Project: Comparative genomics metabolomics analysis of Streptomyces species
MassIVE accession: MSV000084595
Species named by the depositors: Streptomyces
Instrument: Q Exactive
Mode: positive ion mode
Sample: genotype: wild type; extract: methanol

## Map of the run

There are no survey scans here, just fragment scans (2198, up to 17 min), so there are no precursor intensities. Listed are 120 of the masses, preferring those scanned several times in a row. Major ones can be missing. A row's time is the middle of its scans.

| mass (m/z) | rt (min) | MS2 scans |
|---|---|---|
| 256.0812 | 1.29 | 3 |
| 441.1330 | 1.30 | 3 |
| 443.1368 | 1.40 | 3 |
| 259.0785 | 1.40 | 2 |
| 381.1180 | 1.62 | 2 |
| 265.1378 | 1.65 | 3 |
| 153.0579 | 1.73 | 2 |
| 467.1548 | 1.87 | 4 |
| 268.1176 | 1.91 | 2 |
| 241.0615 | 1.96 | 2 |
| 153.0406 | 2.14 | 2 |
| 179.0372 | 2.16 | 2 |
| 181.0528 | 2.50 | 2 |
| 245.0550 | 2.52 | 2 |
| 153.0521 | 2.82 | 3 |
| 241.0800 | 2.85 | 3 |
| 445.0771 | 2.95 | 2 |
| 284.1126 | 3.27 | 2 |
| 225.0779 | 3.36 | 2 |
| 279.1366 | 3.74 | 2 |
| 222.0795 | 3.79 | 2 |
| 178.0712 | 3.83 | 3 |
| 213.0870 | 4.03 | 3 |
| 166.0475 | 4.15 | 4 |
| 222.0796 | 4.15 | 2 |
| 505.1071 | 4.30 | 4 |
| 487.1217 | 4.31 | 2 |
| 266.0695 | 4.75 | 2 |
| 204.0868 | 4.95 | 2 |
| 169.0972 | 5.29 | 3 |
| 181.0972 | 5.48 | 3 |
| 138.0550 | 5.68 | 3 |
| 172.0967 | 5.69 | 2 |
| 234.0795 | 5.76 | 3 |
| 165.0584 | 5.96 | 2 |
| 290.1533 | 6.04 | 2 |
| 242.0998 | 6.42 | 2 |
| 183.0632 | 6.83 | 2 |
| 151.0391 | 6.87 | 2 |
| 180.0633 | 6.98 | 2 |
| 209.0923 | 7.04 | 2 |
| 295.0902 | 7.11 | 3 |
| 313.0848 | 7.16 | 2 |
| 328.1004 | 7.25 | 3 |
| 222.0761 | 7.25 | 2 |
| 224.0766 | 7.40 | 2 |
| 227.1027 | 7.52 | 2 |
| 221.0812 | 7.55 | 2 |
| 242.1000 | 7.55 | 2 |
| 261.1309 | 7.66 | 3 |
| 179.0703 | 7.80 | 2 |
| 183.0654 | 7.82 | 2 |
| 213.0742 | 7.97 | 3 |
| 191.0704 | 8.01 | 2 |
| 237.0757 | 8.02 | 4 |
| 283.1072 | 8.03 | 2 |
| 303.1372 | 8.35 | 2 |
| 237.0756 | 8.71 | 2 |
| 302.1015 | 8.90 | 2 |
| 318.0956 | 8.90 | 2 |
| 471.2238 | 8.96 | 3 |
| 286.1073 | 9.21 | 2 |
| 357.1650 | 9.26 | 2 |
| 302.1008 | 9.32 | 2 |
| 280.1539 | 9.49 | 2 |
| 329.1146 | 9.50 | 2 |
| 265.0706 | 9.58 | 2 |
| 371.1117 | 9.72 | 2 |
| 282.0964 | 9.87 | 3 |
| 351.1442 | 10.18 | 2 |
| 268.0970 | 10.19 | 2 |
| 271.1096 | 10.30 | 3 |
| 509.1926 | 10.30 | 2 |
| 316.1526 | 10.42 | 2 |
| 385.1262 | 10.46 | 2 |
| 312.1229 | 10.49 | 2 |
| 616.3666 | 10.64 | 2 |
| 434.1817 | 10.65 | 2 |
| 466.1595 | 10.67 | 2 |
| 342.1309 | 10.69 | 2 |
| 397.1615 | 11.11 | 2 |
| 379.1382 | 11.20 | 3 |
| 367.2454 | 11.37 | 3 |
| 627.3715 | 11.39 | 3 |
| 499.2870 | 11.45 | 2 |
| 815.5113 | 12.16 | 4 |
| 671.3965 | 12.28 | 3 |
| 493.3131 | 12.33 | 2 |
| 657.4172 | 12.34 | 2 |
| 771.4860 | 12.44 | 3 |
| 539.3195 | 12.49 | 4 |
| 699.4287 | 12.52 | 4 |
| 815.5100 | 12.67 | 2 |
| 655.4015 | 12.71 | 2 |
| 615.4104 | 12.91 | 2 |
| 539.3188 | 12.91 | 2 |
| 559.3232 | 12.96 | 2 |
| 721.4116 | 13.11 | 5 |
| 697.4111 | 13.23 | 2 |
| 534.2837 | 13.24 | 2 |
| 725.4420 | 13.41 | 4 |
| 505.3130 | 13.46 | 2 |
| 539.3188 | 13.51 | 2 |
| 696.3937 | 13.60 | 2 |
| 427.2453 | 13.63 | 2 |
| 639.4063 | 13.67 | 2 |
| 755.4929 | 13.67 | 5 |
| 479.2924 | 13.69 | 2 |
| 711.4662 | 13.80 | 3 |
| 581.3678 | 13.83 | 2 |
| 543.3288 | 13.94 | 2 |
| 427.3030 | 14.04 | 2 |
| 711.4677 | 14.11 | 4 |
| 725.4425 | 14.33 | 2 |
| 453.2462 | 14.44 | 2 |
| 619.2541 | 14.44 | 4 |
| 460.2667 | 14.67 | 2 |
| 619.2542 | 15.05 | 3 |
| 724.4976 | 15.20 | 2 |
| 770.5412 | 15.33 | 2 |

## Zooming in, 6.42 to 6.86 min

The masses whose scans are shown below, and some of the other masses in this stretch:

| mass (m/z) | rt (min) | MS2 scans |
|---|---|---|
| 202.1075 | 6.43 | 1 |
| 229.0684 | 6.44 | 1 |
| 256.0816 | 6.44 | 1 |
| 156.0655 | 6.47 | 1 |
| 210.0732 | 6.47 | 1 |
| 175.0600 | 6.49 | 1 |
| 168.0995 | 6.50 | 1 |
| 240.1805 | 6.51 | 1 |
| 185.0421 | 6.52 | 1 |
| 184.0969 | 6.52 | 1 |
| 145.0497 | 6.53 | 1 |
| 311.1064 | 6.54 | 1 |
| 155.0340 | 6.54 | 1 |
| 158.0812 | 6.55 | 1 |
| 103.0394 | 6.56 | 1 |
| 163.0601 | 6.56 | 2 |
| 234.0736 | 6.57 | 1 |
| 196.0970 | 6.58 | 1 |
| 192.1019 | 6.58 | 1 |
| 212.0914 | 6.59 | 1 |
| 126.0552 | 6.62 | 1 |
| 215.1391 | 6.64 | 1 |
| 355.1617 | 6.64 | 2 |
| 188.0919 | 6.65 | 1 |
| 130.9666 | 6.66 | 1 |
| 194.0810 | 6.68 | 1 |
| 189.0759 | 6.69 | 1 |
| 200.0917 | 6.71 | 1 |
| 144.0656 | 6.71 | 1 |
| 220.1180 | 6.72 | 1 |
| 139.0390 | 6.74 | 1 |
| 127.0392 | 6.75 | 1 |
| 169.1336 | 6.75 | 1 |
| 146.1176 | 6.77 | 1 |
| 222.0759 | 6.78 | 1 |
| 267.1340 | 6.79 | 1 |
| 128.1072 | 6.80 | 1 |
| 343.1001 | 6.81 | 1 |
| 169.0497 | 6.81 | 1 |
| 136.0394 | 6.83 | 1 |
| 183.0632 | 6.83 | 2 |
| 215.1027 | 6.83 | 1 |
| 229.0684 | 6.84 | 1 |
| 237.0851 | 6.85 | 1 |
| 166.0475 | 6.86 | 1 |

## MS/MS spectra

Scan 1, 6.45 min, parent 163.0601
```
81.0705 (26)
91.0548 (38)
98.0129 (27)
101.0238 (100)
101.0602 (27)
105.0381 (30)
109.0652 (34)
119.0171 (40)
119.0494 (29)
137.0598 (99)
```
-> Ion formula C6H11O5+; adduct and structure open. This scan alone may not settle the call. Much of the strong signal is not assigned to this ion.

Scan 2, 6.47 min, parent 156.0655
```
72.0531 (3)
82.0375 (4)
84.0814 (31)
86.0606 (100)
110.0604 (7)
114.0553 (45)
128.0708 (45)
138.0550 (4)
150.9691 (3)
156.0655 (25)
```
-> Ion formula C7H10NO3+; adduct and structure open. Estimated probability 1.00.
Assigned peaks:
  m/z 156.0655 C7H10NO3+ (precursor)
  m/z 128.0708 C6H10NO2+ (CO lost)
  m/z 114.0553 C5H8NO2+ (C2H2O lost)
  m/z 110.0604 C6H8NO+ (CH2O2 lost)
  m/z 86.0606 C4H8NO+ (C3H2O2 lost)
  m/z 84.0814 C5H10N+ (C2O3 lost)

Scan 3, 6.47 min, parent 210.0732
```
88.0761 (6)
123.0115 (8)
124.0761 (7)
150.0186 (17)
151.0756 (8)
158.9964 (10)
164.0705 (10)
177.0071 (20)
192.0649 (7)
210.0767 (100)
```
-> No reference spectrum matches. No formula scored well. Small ions: 150.0186 C7H4NO3+, 124.0761 C7H10NO+, 88.0761 C4H10NO+.

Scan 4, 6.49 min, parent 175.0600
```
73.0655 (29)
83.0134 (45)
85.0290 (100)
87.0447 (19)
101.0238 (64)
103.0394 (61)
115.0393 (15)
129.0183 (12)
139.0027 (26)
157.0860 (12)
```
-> Ion formula C7H11O5+; adduct and structure open. Estimated probability 1.00.
Assigned peaks:
  m/z 129.0183 C5H5O4+ (C2H6O lost)
  m/z 115.0393 C5H7O3+ (C2H4O2 lost)
  m/z 103.0394 C4H7O3+ (C3H4O2 lost)
  m/z 101.0238 C4H5O3+ (C3H6O2 lost)
  m/z 87.0447 C4H7O2+ (C3H4O3 lost)
  m/z 85.0290 C4H5O2+ (C3H6O3 lost)
  m/z 83.0134 C4H3O2+ (C3H8O3 lost)
  m/z 73.0655 C4H9O+

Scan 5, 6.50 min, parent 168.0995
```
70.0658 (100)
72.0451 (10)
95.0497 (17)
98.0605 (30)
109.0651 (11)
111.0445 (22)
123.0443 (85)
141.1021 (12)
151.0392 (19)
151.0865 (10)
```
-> Ion C7H15NNaO2+, likely [M+Na]+ of C7H15NO2; structure open. Another ion of the same compound would help confirm this. Estimated probability 0.89.
Assigned peaks:
  m/z 109.0651 C7H9O+
  m/z 98.0605 C5H8NO+
  m/z 95.0497 C6H7O+
  m/z 72.0451 C3H6NO+ (C4H9NaO lost)
  m/z 70.0658 C4H8N+ (C3H7NaO2 lost)

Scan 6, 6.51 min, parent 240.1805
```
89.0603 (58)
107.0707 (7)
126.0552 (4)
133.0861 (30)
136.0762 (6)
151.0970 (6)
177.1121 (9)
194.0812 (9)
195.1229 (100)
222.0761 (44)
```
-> Ion C10H26NO5+, likely [M+NH4]+ of C10H22O5; structure open. Estimated probability 0.80. Class: Organooxygen compounds.
Chance of each structure for C10H22O5 [M+NH4]+:
  3,6,9,12-Tetraoxatetradecan-1-ol, CCOCCOCCOCCOCCO, p=0.49
  not listed, p=0.51
Assigned peaks:
  m/z 195.1229 C8H19O5+ (C2H7N lost)
  m/z 177.1121 C8H17O4+
  m/z 151.0970 C6H15O4+ (C4H11NO lost)
  m/z 107.0707 C4H11O3+
  m/z 89.0603 C4H9O2+

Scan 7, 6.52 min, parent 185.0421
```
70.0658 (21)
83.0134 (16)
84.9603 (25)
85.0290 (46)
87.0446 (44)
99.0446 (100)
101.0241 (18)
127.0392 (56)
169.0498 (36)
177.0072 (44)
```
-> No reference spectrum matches. No formula scored well. Small ions: 101.0241 C4H5O3+, 99.0446 C5H7O2+, 87.0446 C4H7O2+, 85.0290 C4H5O2+.

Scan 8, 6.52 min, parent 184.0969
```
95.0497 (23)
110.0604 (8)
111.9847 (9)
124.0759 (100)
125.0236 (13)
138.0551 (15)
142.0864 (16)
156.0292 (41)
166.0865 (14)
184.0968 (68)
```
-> Ion formula C9H14NO3+; adduct and structure open. Estimated probability 0.99.
Assigned peaks:
  m/z 184.0968 C9H14NO3+ (precursor)
  m/z 166.0865 C9H12NO2+ (H2O lost)
  m/z 142.0864 C7H12NO2+ (C2H2O lost)
  m/z 138.0551 C7H8NO2+ (C2H6O lost)
  m/z 125.0236 C6H5O3+ (C3H9N lost)
  m/z 124.0759 C7H10NO+ (C2H4O2 lost)
  m/z 110.0604 C6H8NO+ (C3H6O2 lost)
  m/z 95.0497 C6H7O+ (C3H7NO2 lost)

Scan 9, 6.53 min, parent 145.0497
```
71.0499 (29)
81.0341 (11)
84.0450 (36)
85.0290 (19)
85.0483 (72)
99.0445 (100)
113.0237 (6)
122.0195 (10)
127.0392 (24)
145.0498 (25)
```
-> Ion formula C6H9O4+; adduct and structure open. Estimated probability 1.00.
Assigned peaks:
  m/z 145.0498 C6H9O4+ (precursor)
  m/z 127.0392 C6H7O3+ (H2O lost)
  m/z 113.0237 C5H5O3+ (CH4O lost)
  m/z 99.0445 C5H7O2+ (CH2O2 lost)
  m/z 85.0290 C4H5O2+ (C2H4O2 lost)
  m/z 81.0341 C5H5O+ (CH2O2 + H2O lost)
  m/z 71.0499 C4H7O+ (C2H2O3 lost)

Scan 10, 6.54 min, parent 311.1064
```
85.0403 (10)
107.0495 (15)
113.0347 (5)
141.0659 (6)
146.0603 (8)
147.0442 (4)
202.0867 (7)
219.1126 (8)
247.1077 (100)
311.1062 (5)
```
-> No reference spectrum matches. Tentative formulas, best first: C14H19N2O4S+, score 0.21. Small ions: 141.0659 C6H9N2O2+, 107.0495 C7H7O+, 85.0403 C3H5N2O+.

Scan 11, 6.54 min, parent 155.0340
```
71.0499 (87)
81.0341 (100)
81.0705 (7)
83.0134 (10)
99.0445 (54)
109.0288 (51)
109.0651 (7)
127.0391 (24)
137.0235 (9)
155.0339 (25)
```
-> [M+H]+ of patulin (C7H6O4); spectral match. O=C1C=C2C(=CCOC2O)O1. Class: Pyrans.
Assigned peaks:
  m/z 155.0339 C7H7O4+ (precursor)
  m/z 137.0235 C7H5O3+ (H2O lost)
  m/z 127.0391 C6H7O3+ (CO lost)
  m/z 109.0288 C6H5O2+ (CH2O2 lost)
  m/z 99.0445 C5H7O2+ (C2O2 lost)
  m/z 83.0134 C4H3O2+ (C3H4O2 lost)
  m/z 81.0341 C5H5O+ (C2H2O3 lost)
  m/z 71.0499 C4H7O+ (C3O3 lost)

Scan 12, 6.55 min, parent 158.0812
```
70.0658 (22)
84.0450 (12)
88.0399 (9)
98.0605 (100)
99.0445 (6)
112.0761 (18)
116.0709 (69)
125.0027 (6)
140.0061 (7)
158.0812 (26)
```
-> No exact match. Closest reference: N-acetyl-dl-glutamic acid, CC(=O)NC(CCC(=O)O)C(=O)O ([M+H]+ 190.0710), shifted by -31.9898 (-O2). Ion C7H12NO3+, neutral C7H11NO3. Most simply two oxygens fewer, position undetermined. The scaffold is a hypothesis.
Assigned peaks:
  m/z 158.0812 C7H12NO3+ (precursor)
  m/z 116.0709 C5H10NO2+ (C2H2O lost)
  m/z 112.0761 C6H10NO+ (CH2O2 lost)
  m/z 98.0605 C5H8NO+ (C2H4O2 lost)
  m/z 88.0399 C3H6NO2+ (C4H6O lost)
  m/z 84.0450 C4H6NO+ (C3H6O2 lost)
  m/z 70.0658 C4H8N+ (C3H4O3 lost)

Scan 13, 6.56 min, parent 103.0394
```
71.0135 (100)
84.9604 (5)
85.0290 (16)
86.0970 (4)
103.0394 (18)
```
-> Ion C4H7O3+, likely [M+H]+ of C4H6O3; structure open. Estimated probability 0.90.
Chance of each structure for C4H6O3 [M+H]+:
  Methyl 3-oxopropanoate, COC(=O)CC=O, p=0.10
  Acetoacetic acid, CC(=O)CC(=O)O, p=0.03
  not listed, p=0.87
Assigned peaks:
  m/z 103.0394 C4H7O3+ (precursor)
  m/z 85.0290 C4H5O2+ (H2O lost)
  m/z 71.0135 C3H3O2+ (CH4O lost)

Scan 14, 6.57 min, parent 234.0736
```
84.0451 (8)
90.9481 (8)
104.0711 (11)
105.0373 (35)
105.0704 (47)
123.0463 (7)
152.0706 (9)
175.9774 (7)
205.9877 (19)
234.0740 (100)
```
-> Ion formula C10H13NNaO4+; adduct and structure open. Another ion of the same compound would help confirm this.

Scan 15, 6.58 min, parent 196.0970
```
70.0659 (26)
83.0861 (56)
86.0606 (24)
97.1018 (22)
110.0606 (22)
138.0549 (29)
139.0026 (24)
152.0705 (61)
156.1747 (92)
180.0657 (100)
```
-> Best ion formula, uncertain: C10H14NO3+. Estimated probability 0.65.
Assigned peaks:
  m/z 180.0657 C9H10NO3+ (CH4 lost)
  m/z 152.0705 C8H10NO2+ (C2H4O lost)
  m/z 138.0549 C7H8NO2+ (C3H6O lost)
  m/z 110.0606 C6H8NO+ (C4H6O2 lost)
  m/z 97.1018 C7H13+ (C3HNO3 lost)
  m/z 86.0606 C4H8NO+
  m/z 83.0861 C6H11+
  m/z 70.0659 C4H8N+

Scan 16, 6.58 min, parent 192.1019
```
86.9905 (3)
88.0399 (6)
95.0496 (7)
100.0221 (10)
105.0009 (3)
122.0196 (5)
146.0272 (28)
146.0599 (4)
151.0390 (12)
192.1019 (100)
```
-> Best ion formula, uncertain: C11H14NO2+.

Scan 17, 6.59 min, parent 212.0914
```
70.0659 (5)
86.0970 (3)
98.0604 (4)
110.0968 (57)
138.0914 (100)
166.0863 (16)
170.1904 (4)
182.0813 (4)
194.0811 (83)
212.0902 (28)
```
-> Ion C10H14NO4+, likely [M+H]+ of C10H13NO4; structure open. Estimated probability 0.87.
Assigned peaks:
  m/z 212.0902 C10H14NO4+ (precursor)
  m/z 194.0811 C10H12NO3+ (H2O lost)
  m/z 166.0863 C9H12NO2+ (CH2O2 lost)
  m/z 138.0914 C8H12NO+ (C2H2O3 lost)
  m/z 110.0968 C7H12N+
  m/z 70.0659 C4H8N+

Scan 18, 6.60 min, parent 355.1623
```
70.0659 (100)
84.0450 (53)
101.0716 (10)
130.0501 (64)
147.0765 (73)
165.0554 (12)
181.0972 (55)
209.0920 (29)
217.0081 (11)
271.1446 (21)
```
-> Ion C15H23N4O6+, likely [M+H]+ of C15H22N4O6; structure open. Estimated probability 0.93.
Chance of each structure:
  Glu-Pro-Gln, NC(=O)CCC(NC(=O)C1CCCN1C(=O)C(N)CCC(=O)O)C(=O)O as [M+H-H2O]+, p=0.19
  NC(=O)CCC(NC(=O)C1CCCN1C(=O)C1CCC(=O)N1)C(=O)O as [M+H]+ (in silico), p=0.15
  not listed, p=0.66
Assigned peaks:
  m/z 209.0920 C10H13N2O3+
  m/z 181.0972 C9H13N2O2+
  m/z 165.0554 C9H9O3+
  m/z 147.0765 C5H11N2O3+
  m/z 130.0501 C5H8NO3+
  m/z 101.0716 C4H9N2O+
  m/z 84.0450 C4H6NO+
  m/z 70.0659 C4H8N+

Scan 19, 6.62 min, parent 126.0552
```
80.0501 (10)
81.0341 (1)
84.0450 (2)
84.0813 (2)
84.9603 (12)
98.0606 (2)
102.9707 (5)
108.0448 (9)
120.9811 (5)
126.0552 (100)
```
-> Ion formula C6H8NO2+; adduct and structure open. Estimated probability 0.93.
Chance of each structure for C6H7NO2 [M+H]+:
  4-Aminocatechol, Nc1ccc(O)c(O)c1, p=0.14
  aminohydroquinone, Nc1cc(O)ccc1O, p=0.05
  not listed, p=0.81
Assigned peaks:
  m/z 126.0552 C6H8NO2+ (precursor)
  m/z 108.0448 C6H6NO+ (H2O lost)
  m/z 98.0606 C5H8NO+ (CO lost)
  m/z 84.0450 C4H6NO+ (C2H2O lost)
  m/z 81.0341 C5H5O+ (CH3NO lost)
  m/z 80.0501 C5H6N+ (CH2O2 lost)

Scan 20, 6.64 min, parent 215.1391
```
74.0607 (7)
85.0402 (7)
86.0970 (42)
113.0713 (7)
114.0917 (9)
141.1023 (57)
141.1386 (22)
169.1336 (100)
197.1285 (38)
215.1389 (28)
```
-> Ion C10H19N2O3+, likely [M+H]+ of C10H18N2O3; structure open. Estimated probability 0.97.
Chance of each structure for C10H18N2O3 [M+H]+:
  CC(C)CC1NC(=O)C(C(C)O)NC1=O, p=0.23
  3-butan-2-yl-6-(1-hydroxyethyl)piperazine-2,5-dione, CCC(C)C1NC(=O)C(C(C)O)NC1=O (in silico), p=0.10
  CC(C)CC1NC(C(C)C(=O)O)NC1=O, p=0.03
  not listed, p=0.64
Assigned peaks:
  m/z 215.1389 C10H19N2O3+ (precursor)
  m/z 197.1285 C10H17N2O2+ (H2O lost)
  m/z 169.1336 C9H17N2O+ (CH2O2 lost)
  m/z 141.1386 C8H17N2+ (C2H2O3 lost)
  m/z 141.1023 C7H13N2O+ (C3H6O2 lost)
  m/z 114.0917 C6H12NO+
  m/z 113.0713 C5H9N2O+
  m/z 86.0970 C5H12N+
  m/z 85.0402 C3H5N2O+
  m/z 74.0607 C3H8NO+

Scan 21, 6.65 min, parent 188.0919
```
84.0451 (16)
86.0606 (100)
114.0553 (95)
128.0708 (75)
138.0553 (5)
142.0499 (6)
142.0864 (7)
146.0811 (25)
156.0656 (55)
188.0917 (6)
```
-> Ion formula C8H14NO4+; adduct and structure open. Estimated probability 1.00.
Assigned peaks:
  m/z 188.0917 C8H14NO4+ (precursor)
  m/z 156.0656 C7H10NO3+ (CH4O lost)
  m/z 146.0811 C6H12NO3+ (C2H2O lost)
  m/z 142.0864 C7H12NO2+ (CH2O2 lost)
  m/z 142.0499 C6H8NO3+ (C2H6O lost)
  m/z 138.0553 C7H8NO2+
  m/z 128.0708 C6H10NO2+ (C2H4O2 lost)
  m/z 114.0553 C5H8NO2+ (C3H6O2 lost)
  m/z 86.0606 C4H8NO+
  m/z 84.0451 C4H6NO+

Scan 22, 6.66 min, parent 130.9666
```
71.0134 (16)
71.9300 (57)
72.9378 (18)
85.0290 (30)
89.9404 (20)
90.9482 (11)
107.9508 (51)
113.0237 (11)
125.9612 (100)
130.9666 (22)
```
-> Reads as inorganic or metal-containing ion. Estimated probability 0.80.

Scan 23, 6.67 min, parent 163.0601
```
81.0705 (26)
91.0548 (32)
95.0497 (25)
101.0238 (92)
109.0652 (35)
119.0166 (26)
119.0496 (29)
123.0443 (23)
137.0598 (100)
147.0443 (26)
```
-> Ion formula C6H11O5+; adduct and structure open. This scan alone may not settle the call. Much of the strong signal is not assigned to this ion.

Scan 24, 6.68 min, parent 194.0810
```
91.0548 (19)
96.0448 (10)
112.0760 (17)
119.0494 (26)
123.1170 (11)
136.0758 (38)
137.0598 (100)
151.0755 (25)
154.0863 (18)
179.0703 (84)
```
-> Ion formula C10H12NO3+; adduct and structure open. Estimated probability 0.94.
Assigned peaks:
  m/z 151.0755 C9H11O2+ (HNCO lost)
  m/z 137.0598 C8H9O2+ (C2H3NO lost)
  m/z 136.0758 C8H10NO+ (C2H2O2 lost)
  m/z 119.0494 C8H7O+ (C2H5NO2 lost)
  m/z 112.0760 C6H10NO+ (C4H2O2 lost)
  m/z 96.0448 C5H6NO+ (C5H6O2 lost)
  m/z 91.0548 C7H7+

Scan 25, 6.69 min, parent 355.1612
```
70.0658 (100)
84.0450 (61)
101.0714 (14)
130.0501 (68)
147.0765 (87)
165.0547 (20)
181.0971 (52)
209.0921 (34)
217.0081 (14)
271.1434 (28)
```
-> Ion C15H23N4O6+, likely [M+H]+ of C15H22N4O6; structure open. Estimated probability 0.92.
Chance of each structure:
  Glu-Pro-Gln, NC(=O)CCC(NC(=O)C1CCCN1C(=O)C(N)CCC(=O)O)C(=O)O as [M+H-H2O]+, p=0.19
  NC(=O)CCC(NC(=O)C1CCCN1C(=O)C1CCC(=O)N1)C(=O)O as [M+H]+ (in silico), p=0.15
  not listed, p=0.66
Assigned peaks:
  m/z 209.0921 C10H13N2O3+
  m/z 181.0971 C9H13N2O2+
  m/z 165.0547 C9H9O3+
  m/z 147.0765 C5H11N2O3+
  m/z 130.0501 C5H8NO3+
  m/z 101.0714 C4H9N2O+
  m/z 84.0450 C4H6NO+
  m/z 70.0658 C4H8N+

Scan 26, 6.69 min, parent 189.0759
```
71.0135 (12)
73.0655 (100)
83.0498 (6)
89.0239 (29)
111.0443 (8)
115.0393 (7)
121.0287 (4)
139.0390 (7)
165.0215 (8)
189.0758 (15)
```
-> Ion formula C8H13O5+; adduct and structure open. Estimated probability 0.99.
Assigned peaks:
  m/z 189.0758 C8H13O5+ (precursor)
  m/z 139.0390 C7H7O3+
  m/z 115.0393 C5H7O3+ (C3H6O2 lost)
  m/z 111.0443 C6H7O2+ (C2H6O3 lost)
  m/z 89.0239 C3H5O3+
  m/z 83.0498 C5H7O+
  m/z 73.0655 C4H9O+
  m/z 71.0135 C3H3O2+

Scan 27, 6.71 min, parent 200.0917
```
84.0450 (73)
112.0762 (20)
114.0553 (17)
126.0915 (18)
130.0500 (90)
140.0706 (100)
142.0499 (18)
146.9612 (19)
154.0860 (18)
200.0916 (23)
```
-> Ion formula C9H14NO4+; adduct and structure open. Estimated probability 1.00. Class: Carboxylic acids and derivatives.
Assigned peaks:
  m/z 200.0916 C9H14NO4+ (precursor)
  m/z 154.0860 C8H12NO2+ (CH2O2 lost)
  m/z 142.0499 C6H8NO3+ (C3H6O lost)
  m/z 140.0706 C7H10NO2+ (C2H4O2 lost)
  m/z 130.0500 C5H8NO3+ (C4H6O lost)
  m/z 126.0915 C7H12NO+ (C2H2O3 lost)
  m/z 114.0553 C5H8NO2+ (C4H6O2 lost)
  m/z 112.0762 C6H10NO+ (C3H4O3 lost)
  m/z 84.0450 C4H6NO+

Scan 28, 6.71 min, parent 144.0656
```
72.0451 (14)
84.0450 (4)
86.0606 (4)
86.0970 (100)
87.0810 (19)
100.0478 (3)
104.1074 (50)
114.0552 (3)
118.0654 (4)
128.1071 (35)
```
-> Ion formula C6H10NO3+; adduct and structure open. This scan alone may not settle the call. Much of the strong signal is not assigned to this ion.

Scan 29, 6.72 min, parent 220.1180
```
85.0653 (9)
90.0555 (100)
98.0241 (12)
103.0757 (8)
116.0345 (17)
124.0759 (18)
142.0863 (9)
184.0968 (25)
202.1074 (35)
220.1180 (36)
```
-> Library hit: pantothenic acid; C9H17NO5; [M+H]+; CC(C)(CO)C(O)C(=O)NCCC(=O)O. Isomers are not excluded. Belongs to Organic oxygen compounds > Organooxygen compounds.
Assigned peaks:
  m/z 220.1180 C9H18NO5+ (precursor)
  m/z 202.1074 C9H16NO4+ (H2O lost)
  m/z 184.0968 C9H14NO3+ (2 H2O lost)
  m/z 142.0863 C7H12NO2+ (C2H6O3 lost)
  m/z 124.0759 C7H10NO+
  m/z 116.0345 C4H6NO3+ (piece *C(=O)NCCC(=O)O)
  m/z 103.0757 C5H11O2+ (piece *C(O)C(C)(C)CO)
  m/z 98.0241 C4H4NO2+
  m/z 90.0555 C3H8NO2+
  m/z 85.0653 C5H9O+

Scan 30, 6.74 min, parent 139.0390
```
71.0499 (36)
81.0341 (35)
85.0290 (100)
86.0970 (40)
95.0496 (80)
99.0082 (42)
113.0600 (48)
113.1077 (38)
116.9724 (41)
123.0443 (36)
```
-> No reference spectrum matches. No formula scored well. Neutral losses: CO2 to 95.0496. Small ions: 123.0443 C7H7O2+, 99.0082 C4H3O3+, 95.0496 C6H7O+, 85.0290 C4H5O2+, 81.0341 C5H5O+, 71.0499 C4H7O+.

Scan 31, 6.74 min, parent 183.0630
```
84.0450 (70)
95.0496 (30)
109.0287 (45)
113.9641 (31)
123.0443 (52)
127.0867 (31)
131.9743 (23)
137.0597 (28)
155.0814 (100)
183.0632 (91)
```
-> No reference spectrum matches. No formula scored well. Small ions: 109.0287 C6H5O2+.

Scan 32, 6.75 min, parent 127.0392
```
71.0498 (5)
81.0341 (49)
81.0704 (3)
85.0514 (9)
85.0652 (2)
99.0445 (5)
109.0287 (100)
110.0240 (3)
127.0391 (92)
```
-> Ion formula C6H7O3+; adduct and structure open. Estimated probability 1.00.
Assigned peaks:
  m/z 127.0391 C6H7O3+ (precursor)
  m/z 109.0287 C6H5O2+ (H2O lost)
  m/z 99.0445 C5H7O2+ (CO lost)
  m/z 81.0341 C5H5O+ (CH2O2 lost)
  m/z 71.0498 C4H7O+ (C2O2 lost)

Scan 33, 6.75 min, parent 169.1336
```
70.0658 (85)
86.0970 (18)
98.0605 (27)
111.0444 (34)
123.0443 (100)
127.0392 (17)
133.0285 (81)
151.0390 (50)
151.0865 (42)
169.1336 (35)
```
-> Best ion formula, uncertain: C9H17N2O+. This scan alone may not settle the call.

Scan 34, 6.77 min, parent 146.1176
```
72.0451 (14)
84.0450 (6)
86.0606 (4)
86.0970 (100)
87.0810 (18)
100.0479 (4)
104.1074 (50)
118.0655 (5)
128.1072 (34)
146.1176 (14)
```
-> Ion formula C7H16NO2+; adduct and structure open. Estimated probability 1.00.
Assigned peaks:
  m/z 146.1176 C7H16NO2+ (precursor)
  m/z 128.1072 C7H14NO+ (H2O lost)
  m/z 104.1074 C5H14NO+ (C2H2O lost)
  m/z 87.0810 C5H11O+ (C2H5NO lost)
  m/z 86.0970 C5H12N+ (C2H4O2 lost)
  m/z 84.0450 C4H6NO+
  m/z 72.0451 C3H6NO+ (C4H10O lost)

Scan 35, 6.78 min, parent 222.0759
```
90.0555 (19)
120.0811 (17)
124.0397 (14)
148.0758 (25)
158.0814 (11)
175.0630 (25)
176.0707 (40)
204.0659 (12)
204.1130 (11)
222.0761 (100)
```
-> Ion C11H12NO4+, likely [M+H]+ of C11H11NO4; structure open. Estimated probability 0.84.
Assigned peaks:
  m/z 222.0761 C11H12NO4+ (precursor)
  m/z 204.0659 C11H10NO3+ (H2O lost)
  m/z 176.0707 C10H10NO2+ (CH2O2 lost)
  m/z 175.0630 C10H9NO2+•
  m/z 148.0758 C9H10NO+ (C2H2O3 lost)
  m/z 124.0397 C6H6NO2+ (C5H6O2 lost)
  m/z 120.0811 C8H10N+
  m/z 90.0555 C3H8NO2+

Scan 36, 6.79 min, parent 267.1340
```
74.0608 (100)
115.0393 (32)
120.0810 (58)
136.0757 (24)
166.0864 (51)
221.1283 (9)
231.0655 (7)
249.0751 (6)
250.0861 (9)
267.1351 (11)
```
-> [M+H]+ of C13H18N2O4. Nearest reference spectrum H-Thr-Phe-OH, CC(O)C(N)C(=O)NC(Cc1ccccc1)C(=O)O; the fit is partial, so an isomer is as likely. (Carboxylic acids and derivatives).
Assigned peaks:
  m/z 267.1351 C13H19N2O4+ (precursor)
  m/z 221.1283 C12H17N2O2+ (CH2O2 lost)
  m/z 166.0864 C9H12NO2+
  m/z 136.0757 C8H10NO+
  m/z 120.0810 C8H10N+
  m/z 74.0608 C3H8NO+

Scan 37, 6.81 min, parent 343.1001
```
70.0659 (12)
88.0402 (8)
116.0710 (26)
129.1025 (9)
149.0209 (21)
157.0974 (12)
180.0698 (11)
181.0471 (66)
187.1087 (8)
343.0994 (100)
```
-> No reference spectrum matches. Tentative formulas, best first: C11H15N6O7+, score 0.09. Neutral losses: C6H10O5 to 181.0471. Small ions: 157.0974 C7H13N2O2+, 129.1025 C6H13N2O+, 116.0710 C5H10NO2+, 70.0659 C4H8N+.

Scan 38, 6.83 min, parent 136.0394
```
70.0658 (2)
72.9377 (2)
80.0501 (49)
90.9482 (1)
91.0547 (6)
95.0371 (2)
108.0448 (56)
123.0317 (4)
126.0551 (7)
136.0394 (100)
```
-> [M+H-H2O]+ of C7H7NO3, probably 5-Aminosalicylic acid, Nc1ccc(O)c(C(=O)O)c1. Estimated probability 0.89. Class: Benzene and substituted derivatives.
Chance of each structure for C7H7NO3 [M+H-H2O]+:
  5-Aminosalicylic acid, Nc1ccc(O)c(C(=O)O)c1, p=0.89
  not listed, p=0.11
Assigned peaks:
  m/z 136.0394 C7H6NO2+ (precursor)
  m/z 108.0448 C6H6NO+ (CO lost)
  m/z 80.0501 C5H6N+ (C2O2 lost)

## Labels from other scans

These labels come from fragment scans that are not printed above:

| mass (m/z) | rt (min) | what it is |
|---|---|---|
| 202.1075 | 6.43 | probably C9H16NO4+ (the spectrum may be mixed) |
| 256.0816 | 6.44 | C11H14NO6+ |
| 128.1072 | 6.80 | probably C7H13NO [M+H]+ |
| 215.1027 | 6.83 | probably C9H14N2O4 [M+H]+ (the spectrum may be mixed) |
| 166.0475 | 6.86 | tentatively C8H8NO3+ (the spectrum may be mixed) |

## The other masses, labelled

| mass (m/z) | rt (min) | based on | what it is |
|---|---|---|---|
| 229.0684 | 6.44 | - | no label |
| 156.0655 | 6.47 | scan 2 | C7H10NO3+ |
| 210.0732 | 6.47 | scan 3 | no label |
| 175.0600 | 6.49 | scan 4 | C7H11O5+ |
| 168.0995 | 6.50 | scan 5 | probably C7H15NO2 [M+Na]+ |
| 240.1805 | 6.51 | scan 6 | probably C10H22O5 [M+NH4]+ |
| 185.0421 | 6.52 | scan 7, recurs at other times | no label (perhaps background, or a peak's tail) |
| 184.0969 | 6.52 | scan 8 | C9H14NO3+ |
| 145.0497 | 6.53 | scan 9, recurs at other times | C6H9O4+ (perhaps background, or a peak's tail) |
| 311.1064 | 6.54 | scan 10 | no label |
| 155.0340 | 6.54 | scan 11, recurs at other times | putatively patulin, C7H6O4 [M+H]+ (perhaps background, or a peak's tail) |
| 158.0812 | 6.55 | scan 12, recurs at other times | probably C7H11NO3 [M+H]+ (perhaps background, or a peak's tail) |
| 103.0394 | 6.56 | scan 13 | probably C4H6O3 [M+H]+ |
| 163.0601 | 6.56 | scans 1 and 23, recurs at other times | probably C6H11O5+ (the spectrum may be mixed) (perhaps background, or a peak's tail) |
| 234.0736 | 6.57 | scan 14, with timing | probably [M+Na]+ of the molecule that gives 212.0914 (C10H13NO4) |
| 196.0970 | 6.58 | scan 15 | tentatively C10H14NO3+ |
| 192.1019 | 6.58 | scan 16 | tentatively C11H14NO2+ |
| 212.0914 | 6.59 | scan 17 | probably C10H13NO4 [M+H]+ |
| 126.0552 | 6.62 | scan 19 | C6H8NO2+ |
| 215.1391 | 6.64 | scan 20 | probably C10H18N2O3 [M+H]+ |
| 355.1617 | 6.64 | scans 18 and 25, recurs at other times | probably C15H22N4O6 [M+H]+ (perhaps background, or a peak's tail) |
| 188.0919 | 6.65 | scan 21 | C8H14NO4+ |
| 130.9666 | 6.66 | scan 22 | probably an inorganic or metal-containing ion |
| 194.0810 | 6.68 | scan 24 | C10H12NO3+ |
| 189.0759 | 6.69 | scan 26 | C8H13O5+ |
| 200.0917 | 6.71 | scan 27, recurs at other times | C9H14NO4+ (perhaps background, or a peak's tail) |
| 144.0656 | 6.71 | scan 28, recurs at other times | probably C6H10NO3+ (the spectrum may be mixed) (perhaps background, or a peak's tail) |
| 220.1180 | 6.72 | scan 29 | putatively pantothenic acid, C9H17NO5 [M+H]+ |
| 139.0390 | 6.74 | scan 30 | no label |
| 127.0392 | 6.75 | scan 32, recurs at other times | C6H7O3+ (perhaps background, or a peak's tail) |
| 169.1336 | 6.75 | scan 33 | tentatively C9H17N2O+ |
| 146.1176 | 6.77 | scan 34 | C7H16NO2+ |
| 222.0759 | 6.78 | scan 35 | probably C11H11NO4 [M+H]+ |
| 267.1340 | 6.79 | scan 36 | tentatively H-Thr-Phe-OH or an isomer, C13H18N2O4 [M+H]+ |
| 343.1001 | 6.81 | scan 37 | no label |
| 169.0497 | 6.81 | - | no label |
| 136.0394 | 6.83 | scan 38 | likely 5-Aminosalicylic acid, C7H7NO3 [M+H-H2O]+ |
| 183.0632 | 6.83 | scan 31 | no label |
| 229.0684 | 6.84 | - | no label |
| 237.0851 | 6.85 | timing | probably [M+Na]+ of the molecule that gives 215.1027 (C9H14N2O4) |

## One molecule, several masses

- At 6.59 min, 2 masses probably come from one molecule, C10H13NO4: 212.0914 [M+H]+ and 234.0736 [M+Na]+.
- At 6.83 min, 2 masses probably come from one molecule, C9H14N2O4: 215.1027 [M+H]+ and 237.0851 [M+Na]+.